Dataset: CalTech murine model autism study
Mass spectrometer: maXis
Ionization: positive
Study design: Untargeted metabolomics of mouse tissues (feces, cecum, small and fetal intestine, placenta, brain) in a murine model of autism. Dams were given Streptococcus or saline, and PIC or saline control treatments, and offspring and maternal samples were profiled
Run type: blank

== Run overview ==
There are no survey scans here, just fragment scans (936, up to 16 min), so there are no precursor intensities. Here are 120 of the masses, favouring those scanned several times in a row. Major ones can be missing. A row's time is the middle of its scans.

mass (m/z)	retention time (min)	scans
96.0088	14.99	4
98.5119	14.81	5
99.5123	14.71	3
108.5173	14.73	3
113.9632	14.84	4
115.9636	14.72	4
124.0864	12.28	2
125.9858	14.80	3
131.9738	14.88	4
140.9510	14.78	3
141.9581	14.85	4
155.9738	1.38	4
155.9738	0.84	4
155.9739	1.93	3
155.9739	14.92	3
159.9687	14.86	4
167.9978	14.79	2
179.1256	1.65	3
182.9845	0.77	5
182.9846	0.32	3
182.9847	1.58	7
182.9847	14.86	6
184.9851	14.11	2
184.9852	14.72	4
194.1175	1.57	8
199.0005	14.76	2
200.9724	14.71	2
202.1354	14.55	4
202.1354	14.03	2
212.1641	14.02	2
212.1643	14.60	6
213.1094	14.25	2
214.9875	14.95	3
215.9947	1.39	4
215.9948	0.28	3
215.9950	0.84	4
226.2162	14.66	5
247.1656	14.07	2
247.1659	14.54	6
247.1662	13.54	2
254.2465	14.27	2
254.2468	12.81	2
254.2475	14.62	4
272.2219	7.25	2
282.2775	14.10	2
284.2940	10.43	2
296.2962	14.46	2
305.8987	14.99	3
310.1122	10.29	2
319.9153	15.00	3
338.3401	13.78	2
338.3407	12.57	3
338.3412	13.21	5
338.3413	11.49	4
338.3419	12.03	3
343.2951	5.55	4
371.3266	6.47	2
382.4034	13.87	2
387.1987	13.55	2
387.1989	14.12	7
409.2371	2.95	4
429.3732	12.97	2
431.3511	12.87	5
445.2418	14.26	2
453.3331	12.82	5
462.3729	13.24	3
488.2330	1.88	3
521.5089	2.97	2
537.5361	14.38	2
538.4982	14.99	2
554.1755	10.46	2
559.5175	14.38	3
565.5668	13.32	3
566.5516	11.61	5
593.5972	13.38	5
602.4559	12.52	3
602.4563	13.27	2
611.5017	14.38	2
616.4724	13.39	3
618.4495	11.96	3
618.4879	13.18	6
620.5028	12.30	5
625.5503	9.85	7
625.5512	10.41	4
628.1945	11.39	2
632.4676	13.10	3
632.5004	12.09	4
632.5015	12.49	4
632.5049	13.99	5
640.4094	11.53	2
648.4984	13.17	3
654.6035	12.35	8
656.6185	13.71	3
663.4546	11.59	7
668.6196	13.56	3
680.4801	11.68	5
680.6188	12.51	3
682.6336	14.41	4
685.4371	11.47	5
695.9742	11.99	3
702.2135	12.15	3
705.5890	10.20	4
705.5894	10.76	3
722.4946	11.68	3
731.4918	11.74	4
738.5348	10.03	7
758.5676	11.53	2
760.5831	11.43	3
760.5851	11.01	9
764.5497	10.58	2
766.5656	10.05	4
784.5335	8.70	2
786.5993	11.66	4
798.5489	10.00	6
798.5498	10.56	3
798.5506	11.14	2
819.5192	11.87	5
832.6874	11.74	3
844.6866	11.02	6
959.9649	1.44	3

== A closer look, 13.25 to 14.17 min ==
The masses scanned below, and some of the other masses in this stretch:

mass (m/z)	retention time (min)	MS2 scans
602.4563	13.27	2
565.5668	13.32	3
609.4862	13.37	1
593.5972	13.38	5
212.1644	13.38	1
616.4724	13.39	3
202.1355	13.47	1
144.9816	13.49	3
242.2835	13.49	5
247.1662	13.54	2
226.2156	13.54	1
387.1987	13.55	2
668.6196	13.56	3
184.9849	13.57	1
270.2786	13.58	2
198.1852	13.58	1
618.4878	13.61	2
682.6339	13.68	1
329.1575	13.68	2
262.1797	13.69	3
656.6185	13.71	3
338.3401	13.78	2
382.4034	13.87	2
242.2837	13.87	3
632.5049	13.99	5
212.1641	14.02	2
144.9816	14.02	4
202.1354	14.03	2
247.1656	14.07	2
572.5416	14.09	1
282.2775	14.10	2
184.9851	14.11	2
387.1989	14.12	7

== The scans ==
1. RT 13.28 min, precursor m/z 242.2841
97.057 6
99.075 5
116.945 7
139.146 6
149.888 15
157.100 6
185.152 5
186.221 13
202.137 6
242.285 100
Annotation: Composition C16H36N+; not identified further.

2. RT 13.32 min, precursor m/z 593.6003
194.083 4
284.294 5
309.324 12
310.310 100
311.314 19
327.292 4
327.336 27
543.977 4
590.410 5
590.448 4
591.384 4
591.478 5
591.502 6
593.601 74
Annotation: Ion formula probably C38H77N2O2+. The call may need more than this one scan.
Possible structures for C38H76N2O2 [M+H]+ (probability):
- CCCCCCCCCCCCCCCCCC(=O)NCCNC(=O)CCCCCCCCCCCCCCCCC, p=39%
- none of these, p=61%

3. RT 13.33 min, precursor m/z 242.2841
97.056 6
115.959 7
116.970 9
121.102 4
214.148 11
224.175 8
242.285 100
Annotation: Ion formula probably C16H36N+.

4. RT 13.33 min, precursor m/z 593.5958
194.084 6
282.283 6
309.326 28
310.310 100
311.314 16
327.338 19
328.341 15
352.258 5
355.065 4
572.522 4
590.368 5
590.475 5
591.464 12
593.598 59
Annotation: Candidate ion formulas, none certain: C38H77N2O2+, score 0.53. If right, neutral C38H76N2O2, [M+H]+. If C38H77N2O2+: assigned product ions: 327.338 C20H43N2O+, 310.310 C20H40NO+, 309.326 C20H41N2+.

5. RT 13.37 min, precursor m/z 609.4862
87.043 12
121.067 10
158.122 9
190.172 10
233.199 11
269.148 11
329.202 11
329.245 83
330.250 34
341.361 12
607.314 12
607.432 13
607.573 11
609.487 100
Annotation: Not annotated.

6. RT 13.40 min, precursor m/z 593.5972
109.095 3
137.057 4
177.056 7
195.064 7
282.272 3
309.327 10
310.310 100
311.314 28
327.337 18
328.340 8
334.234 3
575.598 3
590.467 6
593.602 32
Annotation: Ion formula probably C38H77N2O2+. The call may need more than this one scan.
Possible structures for C38H76N2O2 [M+H]+ (probability):
- CCCCCCCCCCCCCCCCCC(=O)NCCNC(=O)CCCCCCCCCCCCCCCCC, p=39%
- none of these, p=61%

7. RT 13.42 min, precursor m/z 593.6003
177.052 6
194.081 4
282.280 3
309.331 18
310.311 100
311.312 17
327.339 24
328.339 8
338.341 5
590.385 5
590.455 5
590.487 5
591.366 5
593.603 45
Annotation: Ion formula probably C38H77N2O2+. The call may need more than this one scan.
Possible structures for C38H76N2O2 [M+H]+ (probability):
- CCCCCCCCCCCCCCCCCC(=O)NCCNC(=O)CCCCCCCCCCCCCCCCC, p=39%
- none of these, p=61%

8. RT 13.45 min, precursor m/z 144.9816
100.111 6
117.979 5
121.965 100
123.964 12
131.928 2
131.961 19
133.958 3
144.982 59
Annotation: Reads as inorganic or metal-containing ion.

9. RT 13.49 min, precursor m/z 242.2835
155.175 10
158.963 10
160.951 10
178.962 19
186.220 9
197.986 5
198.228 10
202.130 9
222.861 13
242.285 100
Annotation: Ion formula probably C16H36N+.

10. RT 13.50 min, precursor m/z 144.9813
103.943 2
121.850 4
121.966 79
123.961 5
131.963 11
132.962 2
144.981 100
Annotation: Reads as inorganic or metal-containing ion.

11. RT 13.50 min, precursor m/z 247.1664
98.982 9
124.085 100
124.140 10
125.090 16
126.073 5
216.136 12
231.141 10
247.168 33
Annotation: Ion formula probably C12H19N6+. A better scan would help confirm this. Much of the strong signal is not assigned to this ion.

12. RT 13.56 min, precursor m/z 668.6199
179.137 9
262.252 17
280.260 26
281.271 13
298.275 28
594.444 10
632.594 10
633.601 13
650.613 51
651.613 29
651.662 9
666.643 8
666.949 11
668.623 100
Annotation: Fragments: 632.594 C41H78NO3+, 298.275 C18H36NO2+, 262.252 C18H32N+. Composition C41H82NO5+; not identified further.

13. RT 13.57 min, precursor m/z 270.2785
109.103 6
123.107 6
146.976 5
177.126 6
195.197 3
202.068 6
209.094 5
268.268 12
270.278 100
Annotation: Ion formula probably C17H36NO+. A better scan would help confirm this.

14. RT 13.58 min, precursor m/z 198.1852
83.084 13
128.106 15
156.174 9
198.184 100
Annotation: C12H24NO+; most likely C12H23NO as [M+H]+. No structure assigned.

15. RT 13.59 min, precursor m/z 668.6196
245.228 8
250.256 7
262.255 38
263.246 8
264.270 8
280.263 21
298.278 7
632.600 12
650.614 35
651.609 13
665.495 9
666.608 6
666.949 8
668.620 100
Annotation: Composition C41H82NO5+; not identified further. A better scan would help confirm this.

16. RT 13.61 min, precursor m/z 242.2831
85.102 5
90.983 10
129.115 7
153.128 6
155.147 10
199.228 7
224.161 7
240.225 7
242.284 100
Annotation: Ion formula probably C16H36N+.

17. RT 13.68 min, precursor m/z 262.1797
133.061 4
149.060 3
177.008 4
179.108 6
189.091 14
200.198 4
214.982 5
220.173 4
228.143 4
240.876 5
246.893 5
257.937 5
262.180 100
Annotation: Assigned ions: 189.091 C12H13O2+, 149.060 C9H9O2+. Ion formula probably C16H24NO2+.

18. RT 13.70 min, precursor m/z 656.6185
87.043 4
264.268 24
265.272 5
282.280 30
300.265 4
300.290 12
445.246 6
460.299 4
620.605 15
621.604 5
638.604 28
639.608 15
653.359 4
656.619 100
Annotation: Assigned product ions: 638.604 C40H80NO4+, 282.280 C18H36NO+, 264.268 C18H34N+. Likely the lipid Cer 40:0;O4 (C40H81NO5, [M+H]+).

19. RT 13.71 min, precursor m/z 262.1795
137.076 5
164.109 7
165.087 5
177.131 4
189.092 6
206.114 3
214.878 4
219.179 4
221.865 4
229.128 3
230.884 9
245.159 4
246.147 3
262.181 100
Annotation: Ion formula probably C16H24NO2+. A better scan would help confirm this.

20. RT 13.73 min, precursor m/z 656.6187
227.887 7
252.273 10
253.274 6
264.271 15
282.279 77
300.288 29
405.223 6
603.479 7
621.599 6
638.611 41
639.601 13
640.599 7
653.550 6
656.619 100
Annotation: Fragment formulas: 638.611 C40H80NO4+, 300.288 C18H38NO2+, 282.279 C18H36NO+. C40H82NO5+; most likely C40H81NO5 as [M+H]+. No structure assigned. Class: Sphingolipids.

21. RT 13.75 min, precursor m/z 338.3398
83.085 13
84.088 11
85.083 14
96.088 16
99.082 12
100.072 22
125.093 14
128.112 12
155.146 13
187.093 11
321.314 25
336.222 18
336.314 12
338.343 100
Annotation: Ion formula probably C22H44NO+. A better scan would help confirm this.

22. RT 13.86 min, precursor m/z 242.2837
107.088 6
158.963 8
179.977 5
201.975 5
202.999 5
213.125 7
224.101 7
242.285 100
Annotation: Ion formula probably C16H36N+.

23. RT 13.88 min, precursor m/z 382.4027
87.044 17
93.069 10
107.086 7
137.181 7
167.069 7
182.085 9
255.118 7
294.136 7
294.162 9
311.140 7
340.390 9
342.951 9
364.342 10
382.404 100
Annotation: Precursor loses C2H2O to 340.390.

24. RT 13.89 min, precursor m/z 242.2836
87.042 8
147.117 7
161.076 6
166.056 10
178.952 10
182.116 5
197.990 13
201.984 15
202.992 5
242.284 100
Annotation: Ion formula probably C16H36N+.

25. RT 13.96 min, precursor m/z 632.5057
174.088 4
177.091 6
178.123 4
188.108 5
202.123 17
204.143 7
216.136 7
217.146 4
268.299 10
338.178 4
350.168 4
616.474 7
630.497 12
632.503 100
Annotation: Candidate ion formulas, none certain: C35H70NO8+, score 0.16.

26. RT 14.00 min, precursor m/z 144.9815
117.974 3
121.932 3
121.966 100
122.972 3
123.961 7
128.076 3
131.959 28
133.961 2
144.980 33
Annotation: Reads as inorganic or metal-containing ion.

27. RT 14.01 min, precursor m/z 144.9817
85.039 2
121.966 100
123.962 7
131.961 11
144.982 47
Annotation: Reads as inorganic or metal-containing ion.

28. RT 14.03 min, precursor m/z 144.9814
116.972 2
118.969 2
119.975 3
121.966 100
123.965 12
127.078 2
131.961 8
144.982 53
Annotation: Reads as inorganic or metal-containing ion.

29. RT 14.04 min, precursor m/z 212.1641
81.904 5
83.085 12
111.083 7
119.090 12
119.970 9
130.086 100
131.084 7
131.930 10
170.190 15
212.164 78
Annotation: C12H22NO2+; most likely C12H21NO2 as [M+H]+. No structure assigned. A better scan would help confirm this.
Possible structures for C12H21NO2 [M+H]+ (probability):
- 1-(cyclohexylamino)cyclopentane-1-carboxylic acid, O=C(O)C1(NC2CCCCC2)CCCC1, p=13%
- cyclohexyl piperidine-2-carboxylate, O=C(OC1CCCCC1)C1CCCCN1, p=4%
- cyclohexyl piperidine-1-carboxylate, O=C(OC1CCCCC1)N1CCCCC1, p=3%
- none of these, p=80%

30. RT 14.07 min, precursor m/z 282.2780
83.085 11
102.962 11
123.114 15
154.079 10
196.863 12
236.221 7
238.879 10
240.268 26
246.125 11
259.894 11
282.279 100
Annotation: Assigned ions: 240.268 C16H34N+, 83.085 C6H11+. C18H36NO+; most likely C18H35NO as [M+H]+. No structure assigned.

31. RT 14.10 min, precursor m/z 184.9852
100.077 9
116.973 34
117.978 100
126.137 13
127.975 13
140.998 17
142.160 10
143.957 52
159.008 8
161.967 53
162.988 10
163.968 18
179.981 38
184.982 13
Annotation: Reads as inorganic or metal-containing ion.

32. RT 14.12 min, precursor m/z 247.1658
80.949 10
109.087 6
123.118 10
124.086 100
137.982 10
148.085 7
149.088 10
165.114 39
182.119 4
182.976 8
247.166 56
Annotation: Composition C11H23N2O4+; not identified further. A better scan would help confirm this.

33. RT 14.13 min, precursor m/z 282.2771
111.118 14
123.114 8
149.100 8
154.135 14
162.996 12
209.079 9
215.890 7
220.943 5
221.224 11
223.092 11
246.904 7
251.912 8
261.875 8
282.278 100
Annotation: Ion formula probably C18H36NO+. A better scan would help confirm this.

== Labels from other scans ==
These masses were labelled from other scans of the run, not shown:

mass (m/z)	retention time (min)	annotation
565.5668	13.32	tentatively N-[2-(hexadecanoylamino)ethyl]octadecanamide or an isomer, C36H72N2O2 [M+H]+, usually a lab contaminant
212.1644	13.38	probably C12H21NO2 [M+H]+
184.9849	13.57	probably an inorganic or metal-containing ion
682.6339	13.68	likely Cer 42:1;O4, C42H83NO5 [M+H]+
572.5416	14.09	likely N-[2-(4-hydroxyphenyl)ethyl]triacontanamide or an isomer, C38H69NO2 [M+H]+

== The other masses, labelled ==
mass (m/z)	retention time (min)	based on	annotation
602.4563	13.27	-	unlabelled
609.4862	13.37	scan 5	unlabelled
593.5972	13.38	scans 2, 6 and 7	tentatively C38H77N2O2+
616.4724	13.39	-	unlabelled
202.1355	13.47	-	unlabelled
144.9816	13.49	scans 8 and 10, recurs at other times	probably an inorganic or metal-containing ion (perhaps background, or a peak's tail)
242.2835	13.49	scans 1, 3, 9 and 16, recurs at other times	probably C16H36N+ (perhaps background, or a peak's tail)
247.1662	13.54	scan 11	tentatively C12H19N6+ (the spectrum may be mixed)
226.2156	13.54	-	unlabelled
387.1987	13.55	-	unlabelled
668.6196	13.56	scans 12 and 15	probably C41H82NO5+
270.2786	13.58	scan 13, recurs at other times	tentatively C17H36NO+ (perhaps background, or a peak's tail)
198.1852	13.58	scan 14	probably C12H23NO [M+H]+
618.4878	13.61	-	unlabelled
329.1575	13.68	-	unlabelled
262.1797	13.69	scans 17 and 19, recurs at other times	tentatively C16H24NO2+ (perhaps background, or a peak's tail)
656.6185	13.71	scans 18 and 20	likely Cer 40:0;O4, C40H81NO5 [M+H]+
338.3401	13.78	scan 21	tentatively C22H44NO+
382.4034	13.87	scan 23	unlabelled
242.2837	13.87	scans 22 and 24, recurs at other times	tentatively C16H36N+ (perhaps background, or a peak's tail)
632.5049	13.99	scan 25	unlabelled
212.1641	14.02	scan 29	probably C12H21NO2 [M+H]+
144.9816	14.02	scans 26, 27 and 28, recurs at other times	probably an inorganic or metal-containing ion (perhaps background, or a peak's tail)
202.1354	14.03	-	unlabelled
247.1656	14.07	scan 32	probably C11H23N2O4+
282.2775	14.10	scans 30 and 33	probably C18H35NO [M+H]+
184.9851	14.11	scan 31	probably an inorganic or metal-containing ion
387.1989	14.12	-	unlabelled